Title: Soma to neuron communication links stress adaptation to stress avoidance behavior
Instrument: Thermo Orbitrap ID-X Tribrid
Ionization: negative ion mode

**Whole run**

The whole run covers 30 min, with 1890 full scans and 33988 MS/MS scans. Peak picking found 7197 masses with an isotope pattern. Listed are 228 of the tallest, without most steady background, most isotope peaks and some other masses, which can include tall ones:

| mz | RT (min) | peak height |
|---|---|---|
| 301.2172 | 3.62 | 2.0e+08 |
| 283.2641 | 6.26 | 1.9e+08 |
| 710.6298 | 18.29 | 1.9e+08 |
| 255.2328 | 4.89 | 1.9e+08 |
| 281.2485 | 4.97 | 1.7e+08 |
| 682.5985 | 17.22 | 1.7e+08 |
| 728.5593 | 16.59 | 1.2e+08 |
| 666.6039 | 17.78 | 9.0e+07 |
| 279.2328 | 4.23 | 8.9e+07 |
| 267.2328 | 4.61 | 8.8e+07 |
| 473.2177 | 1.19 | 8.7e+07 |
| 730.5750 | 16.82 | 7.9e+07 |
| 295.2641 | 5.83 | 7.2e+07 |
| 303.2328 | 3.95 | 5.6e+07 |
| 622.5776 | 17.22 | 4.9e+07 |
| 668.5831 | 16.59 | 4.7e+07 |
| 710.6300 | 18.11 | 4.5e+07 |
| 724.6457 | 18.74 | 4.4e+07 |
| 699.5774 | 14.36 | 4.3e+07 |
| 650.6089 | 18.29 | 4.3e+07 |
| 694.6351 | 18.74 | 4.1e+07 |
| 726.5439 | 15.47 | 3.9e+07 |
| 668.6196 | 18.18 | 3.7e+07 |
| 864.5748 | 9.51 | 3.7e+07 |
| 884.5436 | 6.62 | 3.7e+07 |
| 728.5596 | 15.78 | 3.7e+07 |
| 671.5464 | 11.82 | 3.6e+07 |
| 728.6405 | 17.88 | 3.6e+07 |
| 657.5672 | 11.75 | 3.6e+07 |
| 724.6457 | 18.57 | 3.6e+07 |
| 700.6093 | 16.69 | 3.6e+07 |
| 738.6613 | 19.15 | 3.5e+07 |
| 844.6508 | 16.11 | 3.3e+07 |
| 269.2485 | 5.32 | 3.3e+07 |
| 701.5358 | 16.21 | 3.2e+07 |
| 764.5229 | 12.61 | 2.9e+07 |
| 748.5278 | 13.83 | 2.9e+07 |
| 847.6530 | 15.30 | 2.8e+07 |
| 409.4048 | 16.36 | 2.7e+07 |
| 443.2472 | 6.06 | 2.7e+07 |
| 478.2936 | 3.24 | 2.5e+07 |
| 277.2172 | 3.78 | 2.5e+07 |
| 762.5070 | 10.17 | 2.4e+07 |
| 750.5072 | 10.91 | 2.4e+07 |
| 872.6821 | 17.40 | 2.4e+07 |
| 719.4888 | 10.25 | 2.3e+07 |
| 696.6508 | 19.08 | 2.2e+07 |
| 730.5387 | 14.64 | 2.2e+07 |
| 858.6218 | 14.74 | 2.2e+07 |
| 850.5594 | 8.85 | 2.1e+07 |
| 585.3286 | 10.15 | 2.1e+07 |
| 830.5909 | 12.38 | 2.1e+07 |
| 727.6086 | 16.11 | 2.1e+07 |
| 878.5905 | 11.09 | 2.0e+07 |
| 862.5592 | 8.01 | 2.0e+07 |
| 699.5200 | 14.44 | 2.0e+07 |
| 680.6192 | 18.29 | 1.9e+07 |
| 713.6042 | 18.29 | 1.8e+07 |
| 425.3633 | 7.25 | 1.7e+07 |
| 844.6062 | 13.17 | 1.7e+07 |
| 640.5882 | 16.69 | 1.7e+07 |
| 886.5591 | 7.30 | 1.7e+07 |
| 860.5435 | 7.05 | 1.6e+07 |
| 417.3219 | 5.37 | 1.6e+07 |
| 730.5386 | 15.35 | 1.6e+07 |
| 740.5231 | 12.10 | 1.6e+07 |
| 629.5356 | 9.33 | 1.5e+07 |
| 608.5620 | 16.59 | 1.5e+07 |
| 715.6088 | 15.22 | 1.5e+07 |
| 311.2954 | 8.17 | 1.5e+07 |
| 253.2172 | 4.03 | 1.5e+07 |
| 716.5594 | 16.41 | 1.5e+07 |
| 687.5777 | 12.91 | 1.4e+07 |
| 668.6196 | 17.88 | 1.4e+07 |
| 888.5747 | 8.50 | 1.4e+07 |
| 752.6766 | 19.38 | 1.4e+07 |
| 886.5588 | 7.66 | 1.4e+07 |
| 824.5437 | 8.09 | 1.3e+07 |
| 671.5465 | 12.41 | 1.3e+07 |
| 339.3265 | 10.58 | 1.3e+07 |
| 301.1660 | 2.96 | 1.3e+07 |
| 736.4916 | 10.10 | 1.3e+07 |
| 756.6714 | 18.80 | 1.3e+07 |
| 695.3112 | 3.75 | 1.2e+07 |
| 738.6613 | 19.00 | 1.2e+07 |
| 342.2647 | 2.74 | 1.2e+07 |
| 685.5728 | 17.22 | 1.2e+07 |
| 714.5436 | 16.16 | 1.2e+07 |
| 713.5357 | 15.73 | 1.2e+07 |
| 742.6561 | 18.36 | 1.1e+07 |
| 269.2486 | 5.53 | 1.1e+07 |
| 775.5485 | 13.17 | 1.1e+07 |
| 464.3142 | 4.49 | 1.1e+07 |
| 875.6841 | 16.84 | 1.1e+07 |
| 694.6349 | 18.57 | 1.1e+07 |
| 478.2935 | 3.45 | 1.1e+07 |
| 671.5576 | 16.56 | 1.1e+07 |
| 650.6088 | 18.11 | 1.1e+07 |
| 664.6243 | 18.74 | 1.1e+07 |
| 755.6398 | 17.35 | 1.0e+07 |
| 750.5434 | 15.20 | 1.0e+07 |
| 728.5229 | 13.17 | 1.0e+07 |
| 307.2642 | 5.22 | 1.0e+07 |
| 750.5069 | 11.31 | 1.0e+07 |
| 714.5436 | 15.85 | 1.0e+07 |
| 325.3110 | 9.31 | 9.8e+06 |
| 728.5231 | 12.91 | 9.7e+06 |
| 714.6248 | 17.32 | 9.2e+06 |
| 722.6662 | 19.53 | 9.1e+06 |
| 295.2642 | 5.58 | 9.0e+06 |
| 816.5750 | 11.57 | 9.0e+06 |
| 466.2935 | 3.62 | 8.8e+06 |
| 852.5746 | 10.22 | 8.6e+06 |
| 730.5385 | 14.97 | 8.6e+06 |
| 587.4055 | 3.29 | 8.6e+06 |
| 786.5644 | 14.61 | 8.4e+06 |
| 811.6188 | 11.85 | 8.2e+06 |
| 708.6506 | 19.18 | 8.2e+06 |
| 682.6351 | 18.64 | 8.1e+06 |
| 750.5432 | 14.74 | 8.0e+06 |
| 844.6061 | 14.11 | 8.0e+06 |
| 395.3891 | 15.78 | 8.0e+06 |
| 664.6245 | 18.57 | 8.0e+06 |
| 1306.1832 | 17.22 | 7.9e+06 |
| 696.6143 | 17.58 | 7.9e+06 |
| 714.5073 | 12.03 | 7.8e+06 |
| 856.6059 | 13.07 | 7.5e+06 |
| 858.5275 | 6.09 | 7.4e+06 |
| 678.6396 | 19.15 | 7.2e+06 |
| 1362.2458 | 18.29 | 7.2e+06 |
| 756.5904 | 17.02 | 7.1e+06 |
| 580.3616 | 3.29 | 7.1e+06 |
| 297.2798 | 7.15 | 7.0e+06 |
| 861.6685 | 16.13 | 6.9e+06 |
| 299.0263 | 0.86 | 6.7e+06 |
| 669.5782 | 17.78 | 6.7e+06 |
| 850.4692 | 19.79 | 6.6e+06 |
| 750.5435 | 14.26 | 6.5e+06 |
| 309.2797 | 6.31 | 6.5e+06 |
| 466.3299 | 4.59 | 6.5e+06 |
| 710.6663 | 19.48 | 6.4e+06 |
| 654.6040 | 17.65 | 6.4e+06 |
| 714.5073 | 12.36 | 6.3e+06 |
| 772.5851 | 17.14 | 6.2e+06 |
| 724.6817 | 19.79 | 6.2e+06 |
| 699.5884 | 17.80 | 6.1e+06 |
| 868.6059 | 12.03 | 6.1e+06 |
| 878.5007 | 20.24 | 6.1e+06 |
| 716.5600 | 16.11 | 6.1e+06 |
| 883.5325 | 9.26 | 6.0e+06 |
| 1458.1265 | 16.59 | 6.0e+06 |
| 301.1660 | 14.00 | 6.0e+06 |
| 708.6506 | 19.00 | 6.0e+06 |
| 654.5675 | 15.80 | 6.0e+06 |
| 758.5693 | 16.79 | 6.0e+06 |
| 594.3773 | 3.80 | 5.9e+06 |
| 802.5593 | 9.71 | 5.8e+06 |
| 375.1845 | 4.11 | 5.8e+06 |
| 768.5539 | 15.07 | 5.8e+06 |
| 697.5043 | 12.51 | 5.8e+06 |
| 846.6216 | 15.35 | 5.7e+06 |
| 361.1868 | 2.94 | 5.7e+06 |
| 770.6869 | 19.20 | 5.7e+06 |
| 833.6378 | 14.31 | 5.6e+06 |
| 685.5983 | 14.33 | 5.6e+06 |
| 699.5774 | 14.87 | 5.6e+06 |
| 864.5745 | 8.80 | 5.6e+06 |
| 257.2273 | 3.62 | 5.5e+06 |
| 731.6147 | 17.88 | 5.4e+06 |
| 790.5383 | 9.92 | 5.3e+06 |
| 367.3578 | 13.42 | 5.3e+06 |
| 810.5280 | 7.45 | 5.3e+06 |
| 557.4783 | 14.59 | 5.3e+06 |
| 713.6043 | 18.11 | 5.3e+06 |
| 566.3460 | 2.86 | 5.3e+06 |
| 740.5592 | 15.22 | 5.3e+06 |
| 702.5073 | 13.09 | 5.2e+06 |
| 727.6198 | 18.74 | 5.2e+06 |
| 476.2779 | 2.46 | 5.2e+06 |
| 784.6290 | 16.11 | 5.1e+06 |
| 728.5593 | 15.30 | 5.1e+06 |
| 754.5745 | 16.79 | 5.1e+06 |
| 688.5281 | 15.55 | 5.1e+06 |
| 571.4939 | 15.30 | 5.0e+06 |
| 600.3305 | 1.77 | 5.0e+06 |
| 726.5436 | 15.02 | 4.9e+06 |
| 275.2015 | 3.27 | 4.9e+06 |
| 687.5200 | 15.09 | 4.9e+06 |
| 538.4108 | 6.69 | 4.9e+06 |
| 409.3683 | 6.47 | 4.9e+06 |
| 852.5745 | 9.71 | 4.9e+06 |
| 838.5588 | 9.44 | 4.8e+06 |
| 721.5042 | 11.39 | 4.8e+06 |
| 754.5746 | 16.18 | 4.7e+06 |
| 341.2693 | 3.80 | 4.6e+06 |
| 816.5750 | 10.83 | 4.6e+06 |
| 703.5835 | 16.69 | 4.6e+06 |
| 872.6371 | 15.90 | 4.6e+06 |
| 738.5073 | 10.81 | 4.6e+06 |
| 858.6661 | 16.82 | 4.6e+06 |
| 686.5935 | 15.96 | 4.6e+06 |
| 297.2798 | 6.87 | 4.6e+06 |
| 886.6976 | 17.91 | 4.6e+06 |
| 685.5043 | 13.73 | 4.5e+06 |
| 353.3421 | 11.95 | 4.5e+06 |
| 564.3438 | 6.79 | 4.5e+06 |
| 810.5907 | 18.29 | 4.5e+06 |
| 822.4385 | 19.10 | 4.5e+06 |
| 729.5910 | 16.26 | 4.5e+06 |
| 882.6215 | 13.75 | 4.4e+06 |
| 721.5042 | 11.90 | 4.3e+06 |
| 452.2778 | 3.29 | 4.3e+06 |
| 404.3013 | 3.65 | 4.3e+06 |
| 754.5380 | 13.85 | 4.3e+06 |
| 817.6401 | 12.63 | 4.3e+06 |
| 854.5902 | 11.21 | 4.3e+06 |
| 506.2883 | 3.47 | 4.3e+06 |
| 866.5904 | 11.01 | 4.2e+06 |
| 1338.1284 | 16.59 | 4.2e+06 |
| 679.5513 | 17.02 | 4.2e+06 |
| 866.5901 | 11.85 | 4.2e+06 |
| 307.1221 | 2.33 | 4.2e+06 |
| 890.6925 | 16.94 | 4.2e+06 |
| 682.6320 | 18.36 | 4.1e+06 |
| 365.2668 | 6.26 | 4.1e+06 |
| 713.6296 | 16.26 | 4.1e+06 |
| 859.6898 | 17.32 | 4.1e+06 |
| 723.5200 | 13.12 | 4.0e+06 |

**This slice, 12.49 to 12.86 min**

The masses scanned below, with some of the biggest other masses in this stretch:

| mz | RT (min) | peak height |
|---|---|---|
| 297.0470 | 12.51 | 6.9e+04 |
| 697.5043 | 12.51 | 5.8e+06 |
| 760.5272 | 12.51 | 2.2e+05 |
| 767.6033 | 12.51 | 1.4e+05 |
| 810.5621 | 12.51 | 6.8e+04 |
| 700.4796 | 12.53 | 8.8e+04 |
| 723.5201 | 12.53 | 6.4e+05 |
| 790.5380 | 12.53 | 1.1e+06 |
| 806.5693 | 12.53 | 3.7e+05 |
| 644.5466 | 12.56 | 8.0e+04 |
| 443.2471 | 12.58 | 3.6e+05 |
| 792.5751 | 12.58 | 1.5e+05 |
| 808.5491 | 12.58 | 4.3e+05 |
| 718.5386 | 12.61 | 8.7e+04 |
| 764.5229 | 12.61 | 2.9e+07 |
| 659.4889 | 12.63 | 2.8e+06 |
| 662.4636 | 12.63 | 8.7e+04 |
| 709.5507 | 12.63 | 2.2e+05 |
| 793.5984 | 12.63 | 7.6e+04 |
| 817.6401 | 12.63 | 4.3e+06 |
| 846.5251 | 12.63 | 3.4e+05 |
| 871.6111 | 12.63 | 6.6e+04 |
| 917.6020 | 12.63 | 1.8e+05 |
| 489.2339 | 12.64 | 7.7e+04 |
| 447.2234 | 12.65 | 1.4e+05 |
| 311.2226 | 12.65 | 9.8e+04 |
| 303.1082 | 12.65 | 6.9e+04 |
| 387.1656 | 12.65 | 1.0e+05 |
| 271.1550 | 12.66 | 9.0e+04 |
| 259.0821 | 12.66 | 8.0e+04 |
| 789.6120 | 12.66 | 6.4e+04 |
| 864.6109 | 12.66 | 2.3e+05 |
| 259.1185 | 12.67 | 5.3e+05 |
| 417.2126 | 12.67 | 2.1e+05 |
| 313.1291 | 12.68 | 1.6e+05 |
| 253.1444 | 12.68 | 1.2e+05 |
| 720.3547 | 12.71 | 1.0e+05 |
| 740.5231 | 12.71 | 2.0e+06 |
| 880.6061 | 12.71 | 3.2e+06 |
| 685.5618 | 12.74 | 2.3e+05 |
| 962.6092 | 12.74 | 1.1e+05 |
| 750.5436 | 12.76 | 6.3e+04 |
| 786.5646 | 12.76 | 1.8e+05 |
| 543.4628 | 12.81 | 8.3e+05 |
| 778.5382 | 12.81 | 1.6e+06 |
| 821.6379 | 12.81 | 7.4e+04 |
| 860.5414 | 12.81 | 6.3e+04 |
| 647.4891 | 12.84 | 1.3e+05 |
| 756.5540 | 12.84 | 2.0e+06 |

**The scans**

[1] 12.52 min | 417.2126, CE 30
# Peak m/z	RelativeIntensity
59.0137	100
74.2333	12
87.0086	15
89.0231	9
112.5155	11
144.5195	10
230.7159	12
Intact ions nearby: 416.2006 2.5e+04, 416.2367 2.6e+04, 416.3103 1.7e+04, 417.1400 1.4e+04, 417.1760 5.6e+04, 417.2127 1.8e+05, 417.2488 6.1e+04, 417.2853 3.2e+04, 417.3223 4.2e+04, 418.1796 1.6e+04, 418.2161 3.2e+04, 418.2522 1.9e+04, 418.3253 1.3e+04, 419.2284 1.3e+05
Ion formula probably C20H33O9-. Estimated probability 0.88. The spectrum may be mixed.
Peak formulas, by exact mass:
  m/z 59.0137 C2H3O2-
  m/z 87.0086 C3H3O3-

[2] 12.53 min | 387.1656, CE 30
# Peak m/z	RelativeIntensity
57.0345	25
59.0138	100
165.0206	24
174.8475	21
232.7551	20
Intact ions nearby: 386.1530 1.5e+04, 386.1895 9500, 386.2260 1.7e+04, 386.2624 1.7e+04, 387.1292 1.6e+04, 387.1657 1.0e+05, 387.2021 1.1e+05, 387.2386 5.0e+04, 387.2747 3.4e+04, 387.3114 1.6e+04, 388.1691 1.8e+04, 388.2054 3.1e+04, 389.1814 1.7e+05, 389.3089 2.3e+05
Ion formula C18H27O9-; adduct and structure open. Estimated probability 0.94.
Peak formulas, by exact mass:
  m/z 57.0345 C3H5O-
  m/z 59.0138 C2H3O2-

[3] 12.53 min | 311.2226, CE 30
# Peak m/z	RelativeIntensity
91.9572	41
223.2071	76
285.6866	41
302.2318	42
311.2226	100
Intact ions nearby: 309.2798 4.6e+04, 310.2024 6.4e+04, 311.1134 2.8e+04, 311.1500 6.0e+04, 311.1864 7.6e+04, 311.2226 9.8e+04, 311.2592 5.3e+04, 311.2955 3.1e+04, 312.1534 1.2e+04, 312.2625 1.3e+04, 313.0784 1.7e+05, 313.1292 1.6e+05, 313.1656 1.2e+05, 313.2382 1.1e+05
Ion formula probably C18H31O4-. The spectrum may be mixed.

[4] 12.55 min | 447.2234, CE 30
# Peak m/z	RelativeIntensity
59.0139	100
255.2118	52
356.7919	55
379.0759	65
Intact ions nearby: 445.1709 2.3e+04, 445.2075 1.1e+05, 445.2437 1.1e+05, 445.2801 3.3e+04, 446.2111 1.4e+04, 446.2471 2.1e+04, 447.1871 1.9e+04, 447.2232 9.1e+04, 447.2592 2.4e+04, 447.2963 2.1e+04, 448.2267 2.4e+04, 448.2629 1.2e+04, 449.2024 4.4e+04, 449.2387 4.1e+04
Ion formula C21H35O10-; adduct and structure open. This scan alone may not settle the call. Estimated probability 0.93.
Peak formulas, by exact mass:
  m/z 59.0139 C2H3O2-
  m/z 255.2118 C19H27-

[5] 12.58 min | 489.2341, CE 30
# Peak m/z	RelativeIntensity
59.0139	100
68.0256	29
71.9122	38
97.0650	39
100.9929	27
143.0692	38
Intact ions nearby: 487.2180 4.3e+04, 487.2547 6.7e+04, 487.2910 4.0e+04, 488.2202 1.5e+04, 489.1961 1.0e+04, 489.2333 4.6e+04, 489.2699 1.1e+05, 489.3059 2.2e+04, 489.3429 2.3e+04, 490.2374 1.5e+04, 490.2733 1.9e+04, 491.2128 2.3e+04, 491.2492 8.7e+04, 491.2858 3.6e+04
Ion formula probably C23H37O11-. This scan alone may not settle the call. Estimated probability 0.73. The spectrum may be mixed.
Peak formulas, by exact mass:
  m/z 59.0139 C2H3O2-
  m/z 97.0650 C6H9O-

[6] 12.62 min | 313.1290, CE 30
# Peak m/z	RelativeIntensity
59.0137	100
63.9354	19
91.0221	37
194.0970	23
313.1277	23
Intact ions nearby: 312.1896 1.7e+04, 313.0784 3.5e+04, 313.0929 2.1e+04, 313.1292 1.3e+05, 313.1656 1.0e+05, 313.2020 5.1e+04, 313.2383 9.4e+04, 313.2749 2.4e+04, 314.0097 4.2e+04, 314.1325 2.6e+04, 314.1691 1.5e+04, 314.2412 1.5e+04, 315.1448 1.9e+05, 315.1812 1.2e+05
Ion formula C15H21O7-; adduct and structure open. Another ion of the same compound would help confirm this. Estimated probability 0.97.
Peak formulas, by exact mass:
  m/z 59.0137 C2H3O2-
  m/z 313.1277 C15H21O7- (precursor)

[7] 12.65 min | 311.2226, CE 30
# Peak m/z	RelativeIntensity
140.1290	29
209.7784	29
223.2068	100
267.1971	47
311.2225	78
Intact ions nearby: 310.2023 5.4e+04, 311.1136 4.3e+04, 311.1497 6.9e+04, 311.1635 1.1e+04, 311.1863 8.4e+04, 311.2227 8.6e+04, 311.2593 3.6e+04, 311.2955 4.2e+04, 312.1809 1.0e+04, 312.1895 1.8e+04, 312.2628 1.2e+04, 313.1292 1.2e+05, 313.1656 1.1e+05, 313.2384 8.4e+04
Ion formula C18H31O4-; adduct and structure open. Estimated probability 0.90.
Peak formulas, by exact mass:
  m/z 223.2068 C15H27O- (loss of C3H4O3)
  m/z 267.1971 C16H27O3- (loss of C2H4O)
  m/z 311.2225 C18H31O4- (precursor)

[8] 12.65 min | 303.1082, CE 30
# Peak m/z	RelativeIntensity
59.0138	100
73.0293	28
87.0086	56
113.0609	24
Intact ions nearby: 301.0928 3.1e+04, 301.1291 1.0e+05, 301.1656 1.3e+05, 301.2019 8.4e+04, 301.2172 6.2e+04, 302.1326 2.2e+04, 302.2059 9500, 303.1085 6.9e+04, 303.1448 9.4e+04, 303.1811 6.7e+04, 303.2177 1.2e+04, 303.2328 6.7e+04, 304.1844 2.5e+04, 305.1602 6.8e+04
Ion formula C13H19O8-; adduct and structure open. Estimated probability 0.99.
Peak formulas, by exact mass:
  m/z 59.0138 C2H3O2-
  m/z 73.0293 C3H5O2-
  m/z 87.0086 C3H3O3-
  m/z 113.0609 C6H9O2- (loss of C7H10O6)

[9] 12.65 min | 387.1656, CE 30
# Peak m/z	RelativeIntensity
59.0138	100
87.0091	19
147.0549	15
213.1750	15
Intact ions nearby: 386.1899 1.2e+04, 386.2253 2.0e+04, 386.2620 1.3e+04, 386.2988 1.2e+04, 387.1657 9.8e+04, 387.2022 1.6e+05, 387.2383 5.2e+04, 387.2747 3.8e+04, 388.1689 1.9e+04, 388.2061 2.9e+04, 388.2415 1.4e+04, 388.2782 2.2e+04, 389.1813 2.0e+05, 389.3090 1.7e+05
Ion formula C18H27O9-; adduct and structure open. Estimated probability 0.93.
Peak formulas, by exact mass:
  m/z 59.0138 C2H3O2-
  m/z 87.0091 C3H3O3-

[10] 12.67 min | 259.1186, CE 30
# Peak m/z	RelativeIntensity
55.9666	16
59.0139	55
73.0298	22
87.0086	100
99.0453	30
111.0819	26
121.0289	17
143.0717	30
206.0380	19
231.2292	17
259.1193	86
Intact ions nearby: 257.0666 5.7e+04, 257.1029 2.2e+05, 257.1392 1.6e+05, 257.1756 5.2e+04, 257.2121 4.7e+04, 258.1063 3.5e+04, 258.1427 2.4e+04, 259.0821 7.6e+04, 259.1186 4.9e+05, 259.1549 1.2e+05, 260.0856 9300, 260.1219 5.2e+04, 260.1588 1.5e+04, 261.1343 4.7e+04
Ion formula C12H19O6-; adduct and structure open. Estimated probability 1.00.
Peak formulas, by exact mass:
  m/z 59.0139 C2H3O2-
  m/z 73.0298 C3H5O2- (loss of C9H14O4)
  m/z 87.0086 C3H3O3- (loss of C9H16O3)
  m/z 99.0453 C5H7O2- (loss of C7H12O4)
  m/z 111.0819 C7H11O- (loss of C5H8O5)
  m/z 121.0289 C7H5O2-
  m/z 143.0717 C7H11O3- (loss of C5H8O3)
  m/z 259.1193 C12H19O6- (precursor)

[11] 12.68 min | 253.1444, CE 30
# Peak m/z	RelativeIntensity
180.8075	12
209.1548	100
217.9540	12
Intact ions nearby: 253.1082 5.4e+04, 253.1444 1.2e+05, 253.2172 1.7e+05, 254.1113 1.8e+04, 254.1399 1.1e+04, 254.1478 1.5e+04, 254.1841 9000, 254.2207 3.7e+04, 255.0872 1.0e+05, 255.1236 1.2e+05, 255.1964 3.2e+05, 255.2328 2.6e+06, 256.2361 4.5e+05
Ion C14H21O4-, likely [M-H]- of C14H22O4; structure open. Estimated probability 0.82. The spectrum may be mixed.
Peak formulas, by exact mass:
  m/z 209.1548 C13H21O2- (loss of CO2)
Possible structures for C14H22O4 [M-H]- (probability):
  C=C1C(=O)OC(CCCCCCCC)C1C(=O)O (0.26)
  4-methyl-2-octyl-5-oxo-2H-furan-3-carboxylic acid, CCCCCCCCC1OC(=O)C(C)=C1C(=O)O (0.03)
  something else (0.71)

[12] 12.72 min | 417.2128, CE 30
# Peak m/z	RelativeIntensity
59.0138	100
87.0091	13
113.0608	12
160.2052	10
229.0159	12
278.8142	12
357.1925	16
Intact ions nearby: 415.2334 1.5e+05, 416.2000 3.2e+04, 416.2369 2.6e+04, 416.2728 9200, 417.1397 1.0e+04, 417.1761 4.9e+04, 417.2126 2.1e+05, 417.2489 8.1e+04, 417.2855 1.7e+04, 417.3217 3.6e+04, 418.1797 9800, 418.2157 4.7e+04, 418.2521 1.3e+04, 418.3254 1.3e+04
Ion formula C20H33O9-; adduct and structure open. Estimated probability 0.97.
Peak formulas, by exact mass:
  m/z 59.0138 C2H3O2-
  m/z 87.0091 C3H3O3-
  m/z 113.0608 C6H9O2-
  m/z 357.1925 C18H29O7- (loss of C2H4O2)

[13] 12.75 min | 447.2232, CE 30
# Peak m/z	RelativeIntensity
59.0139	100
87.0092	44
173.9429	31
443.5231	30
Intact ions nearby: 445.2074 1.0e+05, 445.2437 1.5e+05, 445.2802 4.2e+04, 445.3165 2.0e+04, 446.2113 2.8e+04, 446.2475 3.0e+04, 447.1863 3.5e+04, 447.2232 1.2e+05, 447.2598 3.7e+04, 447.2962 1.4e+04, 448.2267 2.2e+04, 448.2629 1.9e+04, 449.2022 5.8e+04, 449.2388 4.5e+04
Ion formula C21H35O10-; adduct and structure open. Estimated probability 0.91.
Peak formulas, by exact mass:
  m/z 59.0139 C2H3O2-
  m/z 87.0092 C3H3O3-

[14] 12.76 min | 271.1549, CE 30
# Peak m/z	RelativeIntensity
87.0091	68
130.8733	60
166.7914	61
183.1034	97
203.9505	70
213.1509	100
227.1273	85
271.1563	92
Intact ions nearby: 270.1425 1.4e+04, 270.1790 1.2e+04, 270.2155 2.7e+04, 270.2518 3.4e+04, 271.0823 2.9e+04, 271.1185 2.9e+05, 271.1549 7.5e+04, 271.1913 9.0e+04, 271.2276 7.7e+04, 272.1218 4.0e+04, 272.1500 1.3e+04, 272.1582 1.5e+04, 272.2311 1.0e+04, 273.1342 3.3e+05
Ion formula C14H23O5-; adduct and structure open. This scan alone may not settle the call. The spectrum may be mixed.

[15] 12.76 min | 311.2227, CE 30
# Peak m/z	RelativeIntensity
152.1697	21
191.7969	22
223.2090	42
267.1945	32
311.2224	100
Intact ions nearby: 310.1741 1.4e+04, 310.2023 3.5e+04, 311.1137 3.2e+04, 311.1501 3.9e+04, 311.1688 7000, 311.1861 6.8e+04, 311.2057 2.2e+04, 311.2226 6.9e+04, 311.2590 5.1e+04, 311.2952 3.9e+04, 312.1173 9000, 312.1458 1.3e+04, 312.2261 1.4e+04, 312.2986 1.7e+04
Ion formula probably C18H31O4-. This scan alone may not settle the call. The spectrum may be mixed.

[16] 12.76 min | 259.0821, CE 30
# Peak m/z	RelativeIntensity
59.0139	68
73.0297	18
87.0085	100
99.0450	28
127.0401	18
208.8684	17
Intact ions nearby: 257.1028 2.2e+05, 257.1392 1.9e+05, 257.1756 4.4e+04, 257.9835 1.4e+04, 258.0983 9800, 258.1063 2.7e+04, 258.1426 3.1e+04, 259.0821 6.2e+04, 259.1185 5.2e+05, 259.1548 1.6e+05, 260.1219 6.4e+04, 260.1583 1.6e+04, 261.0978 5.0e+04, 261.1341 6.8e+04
Ion formula C11H15O7-; adduct and structure open. Estimated probability 0.99.
Peak formulas, by exact mass:
  m/z 59.0139 C2H3O2-
  m/z 73.0297 C3H5O2- (loss of C8H10O5)
  m/z 87.0085 C3H3O3- (loss of C8H12O4)
  m/z 99.0450 C5H7O2- (loss of C6H8O5)
  m/z 127.0401 C6H7O3- (loss of C5H8O4)

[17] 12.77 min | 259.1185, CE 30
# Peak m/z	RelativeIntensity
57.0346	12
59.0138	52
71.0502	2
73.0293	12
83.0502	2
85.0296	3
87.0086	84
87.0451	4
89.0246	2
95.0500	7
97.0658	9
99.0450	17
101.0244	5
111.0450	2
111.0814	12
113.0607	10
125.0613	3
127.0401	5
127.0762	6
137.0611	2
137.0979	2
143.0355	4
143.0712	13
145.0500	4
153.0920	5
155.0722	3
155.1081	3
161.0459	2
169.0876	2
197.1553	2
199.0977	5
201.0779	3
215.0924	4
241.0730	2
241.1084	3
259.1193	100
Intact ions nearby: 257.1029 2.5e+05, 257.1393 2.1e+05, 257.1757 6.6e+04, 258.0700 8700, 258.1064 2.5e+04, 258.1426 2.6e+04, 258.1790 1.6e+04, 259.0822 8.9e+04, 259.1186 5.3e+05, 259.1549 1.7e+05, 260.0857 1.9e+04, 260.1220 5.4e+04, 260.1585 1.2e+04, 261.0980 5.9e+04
Ion formula C12H19O6-; adduct and structure open. Estimated probability 1.00.
Peak formulas, by exact mass:
  m/z 57.0346 C3H5O-
  m/z 59.0138 C2H3O2-
  m/z 73.0293 C3H5O2- (loss of C9H14O4)
  m/z 87.0086 C3H3O3- (loss of C9H16O3)
  m/z 87.0451 C4H7O2- (loss of C8H12O4)
  m/z 95.0500 C6H7O- (loss of C6H12O5)
  m/z 97.0658 C6H9O- (loss of C6H10O5)
  m/z 99.0450 C5H7O2- (loss of C7H12O4)
  m/z 101.0244 C4H5O3- (loss of C8H14O3)
  m/z 111.0814 C7H11O- (loss of C5H8O5)
  m/z 113.0607 C6H9O2- (loss of C6H10O4)
  m/z 127.0401 C6H7O3- (loss of C6H12O3)
  m/z 127.0762 C7H11O2- (loss of C5H8O4)
  m/z 143.0355 C6H7O4- (loss of C6H12O2)
  m/z 143.0712 C7H11O3- (loss of C5H8O3)
  m/z 145.0500 C6H9O4- (loss of C6H10O2)
  m/z 153.0920 C9H13O2- (loss of C3H6O4)
  m/z 199.0977 C10H15O4- (loss of C2H4O2)
  m/z 215.0924 C10H15O5- (loss of C2H4O)
  m/z 259.1193 C12H19O6- (precursor)

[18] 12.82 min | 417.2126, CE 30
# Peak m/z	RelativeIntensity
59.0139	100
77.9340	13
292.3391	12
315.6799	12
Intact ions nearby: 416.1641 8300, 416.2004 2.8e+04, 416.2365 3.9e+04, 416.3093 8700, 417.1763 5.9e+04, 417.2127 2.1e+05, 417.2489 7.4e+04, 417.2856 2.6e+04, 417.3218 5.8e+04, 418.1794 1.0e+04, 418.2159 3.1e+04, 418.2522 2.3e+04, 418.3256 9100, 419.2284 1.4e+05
Ion formula C20H33O9-; adduct and structure open. This scan alone may not settle the call. Estimated probability 0.95. The spectrum may be mixed.
Peak formulas, by exact mass:
  m/z 59.0139 C2H3O2-

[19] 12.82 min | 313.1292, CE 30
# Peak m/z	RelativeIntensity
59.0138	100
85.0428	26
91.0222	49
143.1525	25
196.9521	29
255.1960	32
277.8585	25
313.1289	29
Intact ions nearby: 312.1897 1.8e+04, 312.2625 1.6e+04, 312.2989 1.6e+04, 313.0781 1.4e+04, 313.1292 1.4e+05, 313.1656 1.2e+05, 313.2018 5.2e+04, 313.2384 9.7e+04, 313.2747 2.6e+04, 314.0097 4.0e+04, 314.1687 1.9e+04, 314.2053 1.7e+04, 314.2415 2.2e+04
Ion formula probably C15H21O7-. This scan alone may not settle the call. The spectrum may be mixed.

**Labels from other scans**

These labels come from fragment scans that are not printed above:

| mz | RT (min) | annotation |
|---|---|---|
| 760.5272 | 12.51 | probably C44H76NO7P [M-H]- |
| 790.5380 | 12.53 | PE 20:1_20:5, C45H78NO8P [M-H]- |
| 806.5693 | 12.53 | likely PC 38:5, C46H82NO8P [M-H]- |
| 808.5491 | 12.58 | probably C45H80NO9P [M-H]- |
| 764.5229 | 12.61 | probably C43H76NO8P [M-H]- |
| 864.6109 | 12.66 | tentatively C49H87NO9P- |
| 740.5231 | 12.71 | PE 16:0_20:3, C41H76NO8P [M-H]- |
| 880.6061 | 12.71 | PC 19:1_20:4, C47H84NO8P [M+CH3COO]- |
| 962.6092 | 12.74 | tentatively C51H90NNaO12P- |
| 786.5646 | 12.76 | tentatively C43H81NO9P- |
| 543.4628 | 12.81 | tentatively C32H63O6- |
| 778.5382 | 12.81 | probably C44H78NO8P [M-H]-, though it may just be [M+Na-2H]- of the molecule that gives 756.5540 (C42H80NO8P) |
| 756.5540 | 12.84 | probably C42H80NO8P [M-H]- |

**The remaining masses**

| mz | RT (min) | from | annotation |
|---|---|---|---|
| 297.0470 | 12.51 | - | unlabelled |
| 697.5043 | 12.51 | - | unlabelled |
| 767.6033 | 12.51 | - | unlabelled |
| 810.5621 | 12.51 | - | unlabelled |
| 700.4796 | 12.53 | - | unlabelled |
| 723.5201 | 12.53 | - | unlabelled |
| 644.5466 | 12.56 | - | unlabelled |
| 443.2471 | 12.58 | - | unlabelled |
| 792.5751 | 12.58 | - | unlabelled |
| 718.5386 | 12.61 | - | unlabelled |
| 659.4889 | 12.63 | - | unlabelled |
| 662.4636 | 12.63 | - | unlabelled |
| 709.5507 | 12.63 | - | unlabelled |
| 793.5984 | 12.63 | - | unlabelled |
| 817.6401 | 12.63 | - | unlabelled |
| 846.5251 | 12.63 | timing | probably [M-H+CH3COONa]- of the molecule that gives 764.5229 (C43H76NO8P) |
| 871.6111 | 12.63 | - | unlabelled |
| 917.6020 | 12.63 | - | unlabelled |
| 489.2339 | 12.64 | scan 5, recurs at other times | tentatively C23H37O11- (the spectrum may be mixed) (perhaps background, or a peak's tail) |
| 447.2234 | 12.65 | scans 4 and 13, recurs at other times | probably C21H35O10- (perhaps background, or a peak's tail) |
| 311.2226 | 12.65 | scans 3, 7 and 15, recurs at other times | tentatively C18H31O4- (the spectrum may be mixed) (perhaps background, or a peak's tail) |
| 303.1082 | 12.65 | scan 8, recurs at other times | C13H19O8- (perhaps background, or a peak's tail) |
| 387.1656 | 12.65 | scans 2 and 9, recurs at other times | C18H27O9- (perhaps background, or a peak's tail) |
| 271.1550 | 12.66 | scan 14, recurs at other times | probably C14H23O5- (the spectrum may be mixed) (perhaps background, or a peak's tail) |
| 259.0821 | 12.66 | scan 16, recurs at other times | C11H15O7- (perhaps background, or a peak's tail) |
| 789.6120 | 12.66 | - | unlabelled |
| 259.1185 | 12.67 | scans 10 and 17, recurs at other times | C12H19O6- (perhaps background, or a peak's tail) |
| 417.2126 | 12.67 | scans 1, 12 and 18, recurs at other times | tentatively C20H33O9- (the spectrum may be mixed) (perhaps background, or a peak's tail) |
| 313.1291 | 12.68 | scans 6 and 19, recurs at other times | probably C15H21O7- (perhaps background, or a peak's tail) |
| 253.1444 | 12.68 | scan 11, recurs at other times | probably C14H22O4 [M-H]- (the spectrum may be mixed) (perhaps background, or a peak's tail) |
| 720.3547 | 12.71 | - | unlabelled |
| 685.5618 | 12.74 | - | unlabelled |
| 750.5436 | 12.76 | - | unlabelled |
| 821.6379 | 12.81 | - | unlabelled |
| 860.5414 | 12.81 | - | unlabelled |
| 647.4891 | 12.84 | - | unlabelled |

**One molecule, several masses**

- At 12.61 min, 2 masses probably come from one molecule, C43H76NO8P: 764.5229 [M-H]- and 846.5251 [M-H+CH3COONa]-.